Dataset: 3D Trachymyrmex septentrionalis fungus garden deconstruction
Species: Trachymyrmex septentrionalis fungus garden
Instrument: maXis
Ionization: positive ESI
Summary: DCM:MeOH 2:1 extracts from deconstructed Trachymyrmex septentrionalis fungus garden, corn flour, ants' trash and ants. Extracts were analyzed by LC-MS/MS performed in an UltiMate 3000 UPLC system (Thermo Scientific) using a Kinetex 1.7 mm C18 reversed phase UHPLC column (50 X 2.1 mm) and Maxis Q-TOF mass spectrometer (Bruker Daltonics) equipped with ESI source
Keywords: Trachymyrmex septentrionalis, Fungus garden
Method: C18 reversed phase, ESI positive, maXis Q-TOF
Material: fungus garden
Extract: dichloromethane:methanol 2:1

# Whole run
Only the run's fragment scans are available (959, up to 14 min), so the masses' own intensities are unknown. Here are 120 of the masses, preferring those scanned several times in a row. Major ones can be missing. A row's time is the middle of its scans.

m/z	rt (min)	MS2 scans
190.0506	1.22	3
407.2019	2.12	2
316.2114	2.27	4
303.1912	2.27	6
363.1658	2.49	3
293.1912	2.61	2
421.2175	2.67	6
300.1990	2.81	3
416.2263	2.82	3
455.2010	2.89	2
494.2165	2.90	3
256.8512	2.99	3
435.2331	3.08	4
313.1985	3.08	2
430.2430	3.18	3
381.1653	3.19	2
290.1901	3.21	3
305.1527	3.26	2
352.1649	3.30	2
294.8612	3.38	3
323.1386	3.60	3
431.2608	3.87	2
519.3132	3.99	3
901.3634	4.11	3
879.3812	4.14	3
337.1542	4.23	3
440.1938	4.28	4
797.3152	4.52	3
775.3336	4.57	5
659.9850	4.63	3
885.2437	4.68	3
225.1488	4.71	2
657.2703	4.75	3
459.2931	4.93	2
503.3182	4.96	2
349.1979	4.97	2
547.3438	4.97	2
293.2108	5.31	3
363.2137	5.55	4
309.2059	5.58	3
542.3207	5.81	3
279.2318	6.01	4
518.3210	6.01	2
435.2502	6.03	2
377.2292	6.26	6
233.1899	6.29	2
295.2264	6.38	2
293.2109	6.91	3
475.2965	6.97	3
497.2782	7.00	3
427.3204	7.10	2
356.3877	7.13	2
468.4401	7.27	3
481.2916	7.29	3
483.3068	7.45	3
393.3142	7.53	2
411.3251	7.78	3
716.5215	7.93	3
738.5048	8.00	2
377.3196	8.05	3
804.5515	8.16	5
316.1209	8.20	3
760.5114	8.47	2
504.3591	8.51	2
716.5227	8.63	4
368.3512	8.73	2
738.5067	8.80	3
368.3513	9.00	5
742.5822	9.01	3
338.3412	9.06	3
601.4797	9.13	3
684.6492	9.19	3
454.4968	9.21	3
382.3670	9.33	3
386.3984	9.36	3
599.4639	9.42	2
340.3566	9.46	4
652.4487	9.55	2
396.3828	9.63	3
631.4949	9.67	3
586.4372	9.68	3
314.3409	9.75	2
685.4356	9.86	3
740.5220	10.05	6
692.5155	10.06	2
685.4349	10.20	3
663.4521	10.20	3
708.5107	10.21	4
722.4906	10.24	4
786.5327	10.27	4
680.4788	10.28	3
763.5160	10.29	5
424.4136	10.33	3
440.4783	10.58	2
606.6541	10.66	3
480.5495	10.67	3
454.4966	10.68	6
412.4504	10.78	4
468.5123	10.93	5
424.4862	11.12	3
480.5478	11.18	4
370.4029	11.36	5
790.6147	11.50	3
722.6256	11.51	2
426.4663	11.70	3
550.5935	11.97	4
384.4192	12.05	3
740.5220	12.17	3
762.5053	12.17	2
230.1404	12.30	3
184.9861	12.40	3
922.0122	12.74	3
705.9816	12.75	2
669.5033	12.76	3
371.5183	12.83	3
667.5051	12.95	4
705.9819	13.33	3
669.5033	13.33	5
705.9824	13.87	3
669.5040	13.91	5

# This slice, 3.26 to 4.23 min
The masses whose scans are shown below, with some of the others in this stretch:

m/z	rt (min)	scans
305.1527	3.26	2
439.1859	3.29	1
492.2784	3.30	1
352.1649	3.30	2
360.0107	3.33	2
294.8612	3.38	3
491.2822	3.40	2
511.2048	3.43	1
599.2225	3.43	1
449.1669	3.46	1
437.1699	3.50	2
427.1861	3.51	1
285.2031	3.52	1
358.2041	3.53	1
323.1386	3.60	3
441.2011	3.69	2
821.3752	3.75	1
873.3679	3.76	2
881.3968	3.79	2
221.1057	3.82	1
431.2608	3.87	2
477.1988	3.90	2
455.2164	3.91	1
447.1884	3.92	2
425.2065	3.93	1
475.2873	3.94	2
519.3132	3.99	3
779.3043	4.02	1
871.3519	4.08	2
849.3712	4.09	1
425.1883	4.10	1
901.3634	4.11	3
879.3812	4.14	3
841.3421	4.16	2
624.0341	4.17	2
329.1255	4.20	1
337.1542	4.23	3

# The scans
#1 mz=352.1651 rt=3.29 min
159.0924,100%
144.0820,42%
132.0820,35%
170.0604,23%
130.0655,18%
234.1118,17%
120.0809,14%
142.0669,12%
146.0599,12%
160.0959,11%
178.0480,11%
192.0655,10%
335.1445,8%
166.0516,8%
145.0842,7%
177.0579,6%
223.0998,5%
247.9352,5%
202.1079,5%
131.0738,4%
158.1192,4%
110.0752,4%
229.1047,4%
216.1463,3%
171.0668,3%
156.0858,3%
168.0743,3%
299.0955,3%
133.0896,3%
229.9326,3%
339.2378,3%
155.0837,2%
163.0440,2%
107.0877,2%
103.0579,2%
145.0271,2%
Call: C20H21N3O3, [M+H]+: Trp-Phe or an isomer (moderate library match). NC(Cc1c[nH]c2ccccc12)C(=O)NC(Cc1ccccc1)C(=O)O.
Assigned peaks: 120.0809 C8H10N+; 130.0655 C9H8N+; 132.0820 C9H10N+; 144.0820 C10H10N+; 146.0599 C9H8NO+; 159.0924 C10H11N2+; 170.0604 C11H8NO+

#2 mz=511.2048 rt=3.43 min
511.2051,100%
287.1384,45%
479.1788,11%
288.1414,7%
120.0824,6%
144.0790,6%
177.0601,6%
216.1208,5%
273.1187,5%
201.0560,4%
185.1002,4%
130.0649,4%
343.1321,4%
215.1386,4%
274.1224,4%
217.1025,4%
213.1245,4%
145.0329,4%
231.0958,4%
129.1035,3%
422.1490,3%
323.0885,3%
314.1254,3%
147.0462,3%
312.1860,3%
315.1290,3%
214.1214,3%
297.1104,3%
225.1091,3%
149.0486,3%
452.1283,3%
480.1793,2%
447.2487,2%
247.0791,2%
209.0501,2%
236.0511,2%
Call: Precursor loses CH4O to 479.1788. Fragments with one fitting formula: 130.0649 C9H8N+, 129.1035 C6H13N2O+. Formula: undetermined. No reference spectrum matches.

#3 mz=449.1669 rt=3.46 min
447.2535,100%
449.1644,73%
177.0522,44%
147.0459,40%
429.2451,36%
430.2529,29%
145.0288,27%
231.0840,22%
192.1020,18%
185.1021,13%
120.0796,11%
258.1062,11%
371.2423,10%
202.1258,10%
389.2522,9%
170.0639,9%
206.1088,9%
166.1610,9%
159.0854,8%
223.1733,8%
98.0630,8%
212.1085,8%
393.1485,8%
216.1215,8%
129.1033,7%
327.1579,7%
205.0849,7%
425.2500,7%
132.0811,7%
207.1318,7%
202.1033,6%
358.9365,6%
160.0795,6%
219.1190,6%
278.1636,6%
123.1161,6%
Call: Fragments with one fitting formula: 132.0811 C9H10N+, 129.1033 C6H13N2O+. Formula: undetermined. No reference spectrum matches.

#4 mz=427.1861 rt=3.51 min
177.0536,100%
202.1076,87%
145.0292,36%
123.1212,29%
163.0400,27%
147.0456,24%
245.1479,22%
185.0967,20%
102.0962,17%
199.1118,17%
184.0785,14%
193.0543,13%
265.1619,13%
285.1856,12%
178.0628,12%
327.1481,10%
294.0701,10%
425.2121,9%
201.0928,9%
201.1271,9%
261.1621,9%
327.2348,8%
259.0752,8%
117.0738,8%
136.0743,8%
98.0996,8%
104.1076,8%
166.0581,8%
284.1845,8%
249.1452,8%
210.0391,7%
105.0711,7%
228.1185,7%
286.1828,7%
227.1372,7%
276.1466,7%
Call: Ion formula probably C23H27N2O6+. Confidence 0.60.
Assigned peaks: 104.1076 C5H14NO+; 105.0711 C8H9+; 145.0292 C9H5O2+; 147.0456 C9H7O2+; 163.0400 C9H7O3+; 178.0628 C10H10O3+•; 185.0967 C13H13O+; 199.1118 C14H15O+; 201.0928 C13H13O2+; 201.1271 C14H17O+; 202.1076 C9H16NO4+; 210.0391 C9H8NO5+; 261.1621 C15H21N2O2+; 285.1856 C19H25O2+; 286.1828 C18H24NO2+

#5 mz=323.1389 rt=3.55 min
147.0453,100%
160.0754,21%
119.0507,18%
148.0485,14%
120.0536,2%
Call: C19H18N2O3, seen as [M+H]+; assigned to N-(p-Coumaroyl) serotonin, O=C(C=Cc1ccc(O)cc1)NCCc1c[nH]c2ccc(O)cc12. Confidence 0.94.
Assigned peaks: 147.0453 C9H7O2+ coumaroyl acylium; 160.0754 C10H10NO+ (piece *CCc1c[nH]c2ccc(O)cc12)
Chance of each structure for C19H18N2O3 [M+H]+: 94% N-(p-Coumaroyl) serotonin, O=C(C=Cc1ccc(O)cc1)NCCc1c[nH]c2ccc(O)cc12; 6% not listed

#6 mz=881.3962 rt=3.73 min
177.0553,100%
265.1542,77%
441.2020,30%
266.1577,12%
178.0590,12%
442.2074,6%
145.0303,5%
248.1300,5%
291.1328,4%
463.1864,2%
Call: Ion formula C48H57N4O12+; adduct and structure open. Confidence 0.97. Likely class: Cinnamic acids and derivatives.
Assigned peaks: 177.0553 C10H9O3+; 248.1300 C14H18NO3+; 265.1542 C14H21N2O3+

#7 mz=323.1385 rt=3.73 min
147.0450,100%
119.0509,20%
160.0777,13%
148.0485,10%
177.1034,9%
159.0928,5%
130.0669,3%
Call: Level 2: N-(p-Coumaroyl) serotonin | C19H18N2O3 | [M+H]+ | O=C(C=Cc1ccc(O)cc1)NCCc1c[nH]c2ccc(O)cc12.
Assigned peaks: 147.0450 C9H7O2+ coumaroyl acylium; 177.1034 C10H13N2O+ (piece *NCCc1c[nH]c2ccc(O)cc12)

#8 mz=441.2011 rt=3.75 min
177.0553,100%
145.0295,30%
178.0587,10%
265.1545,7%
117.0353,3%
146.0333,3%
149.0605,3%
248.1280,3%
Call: [M+H]+ of Diferuloyl putrescine (C24H28N2O6); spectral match. COc1cc(C=CC(=O)NCCCCNC(=O)C=Cc2ccc(O)c(OC)c2)ccc1O.
Assigned peaks: 145.0295 C9H5O2+; 149.0605 C9H9O2+ (piece *C=Cc1ccc(O)c(OC)c1); 177.0553 C10H9O3+ feruloyl acylium; 248.1280 C14H18NO3+ (piece *CCCCNC(=O)C=Cc1ccc(O)c(OC)c1); 265.1545 C14H21N2O3+ (piece *NCCCCNC(=O)C=Cc1ccc(O)c(OC)c1)

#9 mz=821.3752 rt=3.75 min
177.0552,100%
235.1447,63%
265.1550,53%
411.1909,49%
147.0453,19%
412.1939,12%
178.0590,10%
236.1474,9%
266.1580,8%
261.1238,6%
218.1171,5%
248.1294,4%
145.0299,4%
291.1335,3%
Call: Ion formula probably C46H53N4O10+. Confidence 0.90.
Assigned peaks: 147.0453 C9H7O2+; 177.0552 C10H9O3+; 235.1447 C13H19N2O2+; 248.1294 C14H18NO3+; 261.1238 C14H17N2O3+; 265.1550 C14H21N2O3+

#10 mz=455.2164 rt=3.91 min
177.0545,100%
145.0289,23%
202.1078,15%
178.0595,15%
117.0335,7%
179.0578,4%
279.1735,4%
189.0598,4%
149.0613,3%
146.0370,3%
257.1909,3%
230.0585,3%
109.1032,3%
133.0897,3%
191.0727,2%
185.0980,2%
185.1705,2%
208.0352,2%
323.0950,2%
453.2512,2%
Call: Likely formula C25H30N2O6 ([M+H]+, ion C25H31N2O6+). Confidence 0.93. Likely class: Cinnamic acids and derivatives.
Assigned peaks: 117.0335 C8H5O+; 145.0289 C9H5O2+; 177.0545 C10H9O3+; 202.1078 C9H16NO4+
Chance of each structure for C25H30N2O6 [M+H]+: 21% COc1cc(C=CC(=O)NCCCCCNC(=O)C=Cc2ccc(O)c(OC)c2)ccc1O (in silico); 79% not listed

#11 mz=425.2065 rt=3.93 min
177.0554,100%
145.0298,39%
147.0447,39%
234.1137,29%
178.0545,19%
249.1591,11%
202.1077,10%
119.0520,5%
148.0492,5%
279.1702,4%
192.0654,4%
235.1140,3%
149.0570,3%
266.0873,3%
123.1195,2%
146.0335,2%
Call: Likely formula C24H28N2O5 ([M+H]+, ion C24H29N2O5+). Confidence 0.94.
Assigned peaks: 145.0298 C9H5O2+; 147.0447 C9H7O2+; 177.0554 C10H9O3+; 202.1077 C9H16NO4+; 234.1137 C13H16NO3+; 249.1591 C14H21N2O2+
Chance of each structure for C24H28N2O5 [M+H]+: 22% COc1cc(C=CC(=O)NCCCCCNC(=O)C=Cc2ccc(O)cc2)ccc1O (in silico); 78% not listed

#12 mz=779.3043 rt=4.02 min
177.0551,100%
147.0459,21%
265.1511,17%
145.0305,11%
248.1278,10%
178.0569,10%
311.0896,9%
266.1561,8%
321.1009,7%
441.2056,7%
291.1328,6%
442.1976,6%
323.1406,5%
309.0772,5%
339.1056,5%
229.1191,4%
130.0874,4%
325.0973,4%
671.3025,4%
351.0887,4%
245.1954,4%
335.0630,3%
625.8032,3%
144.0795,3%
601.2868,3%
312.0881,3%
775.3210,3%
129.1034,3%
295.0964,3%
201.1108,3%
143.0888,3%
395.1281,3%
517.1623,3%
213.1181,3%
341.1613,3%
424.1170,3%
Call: Likely formula C40H46N2O14 ([M+H]+, ion C40H47N2O14+). A better scan would help confirm this. Confidence 0.78.
Assigned peaks: 130.0874 C6H12NO2+; 177.0551 C10H9O3+; 229.1191 C10H17N2O4+; 248.1278 C14H18NO3+; 311.0896 C13H15N2O7+; 323.1406 C19H19N2O3+; 339.1056 C11H19N2O10+

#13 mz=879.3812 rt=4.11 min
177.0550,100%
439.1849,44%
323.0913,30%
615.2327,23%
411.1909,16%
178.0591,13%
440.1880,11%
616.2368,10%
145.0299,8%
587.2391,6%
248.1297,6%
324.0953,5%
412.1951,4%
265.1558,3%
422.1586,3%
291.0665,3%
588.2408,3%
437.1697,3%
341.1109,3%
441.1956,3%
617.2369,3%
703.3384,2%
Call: Likely formula C48H54N4O12 ([M+H]+, ion C48H55N4O12+). Confidence 0.74.
Assigned peaks: 145.0299 C9H5O2+; 177.0550 C10H9O3+; 248.1297 C14H18NO3+

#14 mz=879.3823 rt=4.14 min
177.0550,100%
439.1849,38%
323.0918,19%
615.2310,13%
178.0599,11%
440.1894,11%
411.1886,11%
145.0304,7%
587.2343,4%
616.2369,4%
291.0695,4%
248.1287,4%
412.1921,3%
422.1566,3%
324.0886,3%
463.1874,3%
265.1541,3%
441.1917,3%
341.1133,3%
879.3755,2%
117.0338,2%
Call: Likely formula C48H54N4O12 ([M+H]+, ion C48H55N4O12+). Confidence 0.73.
Assigned peaks: 177.0550 C10H9O3+; 615.2310 C29H35N4O11+; 879.3755 C48H55N4O12+ precursor

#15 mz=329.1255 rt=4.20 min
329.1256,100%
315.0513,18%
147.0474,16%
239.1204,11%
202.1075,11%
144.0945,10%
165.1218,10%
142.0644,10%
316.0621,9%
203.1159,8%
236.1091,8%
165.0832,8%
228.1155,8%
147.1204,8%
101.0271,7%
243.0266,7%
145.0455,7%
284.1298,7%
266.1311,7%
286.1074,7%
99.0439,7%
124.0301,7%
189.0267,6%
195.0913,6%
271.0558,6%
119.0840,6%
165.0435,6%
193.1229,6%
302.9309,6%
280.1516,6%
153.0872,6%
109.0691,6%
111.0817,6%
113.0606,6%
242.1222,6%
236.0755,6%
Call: Ion formula C19H18N2NaO2+; adduct and structure open. This ion alone may not settle the call.

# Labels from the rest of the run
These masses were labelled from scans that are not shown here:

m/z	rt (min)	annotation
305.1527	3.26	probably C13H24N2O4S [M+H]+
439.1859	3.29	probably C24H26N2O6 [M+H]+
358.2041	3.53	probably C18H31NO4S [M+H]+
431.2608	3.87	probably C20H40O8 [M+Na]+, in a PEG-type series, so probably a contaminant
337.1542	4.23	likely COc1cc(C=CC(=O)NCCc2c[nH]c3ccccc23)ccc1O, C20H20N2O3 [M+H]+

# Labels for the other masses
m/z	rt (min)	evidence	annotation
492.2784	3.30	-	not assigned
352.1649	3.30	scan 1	tentatively Trp-Phe or an isomer, C20H21N3O3 [M+H]+
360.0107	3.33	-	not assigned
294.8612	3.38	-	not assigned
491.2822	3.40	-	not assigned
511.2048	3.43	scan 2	not assigned
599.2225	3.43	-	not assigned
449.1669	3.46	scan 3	not assigned
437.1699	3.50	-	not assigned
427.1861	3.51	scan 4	tentatively C23H27N2O6+
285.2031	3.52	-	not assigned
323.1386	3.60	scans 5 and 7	N-(p-Coumaroyl) serotonin, C19H18N2O3 [M+H]+
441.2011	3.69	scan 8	putatively Diferuloyl putrescine, C24H28N2O6 [M+H]+
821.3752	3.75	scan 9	tentatively C46H53N4O10+
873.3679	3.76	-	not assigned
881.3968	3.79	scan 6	C48H57N4O12+
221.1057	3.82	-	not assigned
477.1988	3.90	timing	probably [M+Na]+ of the molecule that gives 455.2164 (C25H30N2O6)
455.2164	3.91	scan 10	probably C25H30N2O6 [M+H]+
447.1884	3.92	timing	probably [M+Na]+ of the molecule that gives 425.2065 (C24H28N2O5)
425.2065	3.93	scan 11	probably C24H28N2O5 [M+H]+
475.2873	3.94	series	likely a PEG-type polymer or detergent, one of a series with steps of C2H4O
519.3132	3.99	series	likely a PEG-type polymer or detergent, one of a series with steps of C2H4O
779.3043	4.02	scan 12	probably C40H46N2O14 [M+H]+
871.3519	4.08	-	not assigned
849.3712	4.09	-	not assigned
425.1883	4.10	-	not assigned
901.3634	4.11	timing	probably [M+Na]+ of the molecule that gives 879.3812 (C48H54N4O12)
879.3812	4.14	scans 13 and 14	probably C48H54N4O12 [M+H]+
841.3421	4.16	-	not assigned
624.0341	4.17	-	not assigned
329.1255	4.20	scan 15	probably C19H18N2NaO2+

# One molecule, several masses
- At 3.91 min, 2 masses probably come from one molecule, C25H30N2O6: 455.2164 [M+H]+ and 477.1988 [M+Na]+.
- At 3.93 min, 2 masses probably come from one molecule, C24H28N2O5: 425.2065 [M+H]+ and 447.1884 [M+Na]+.
- At 4.14 min, 2 masses probably come from one molecule, C48H54N4O12: 879.3812 [M+H]+ and 901.3634 [M+Na]+.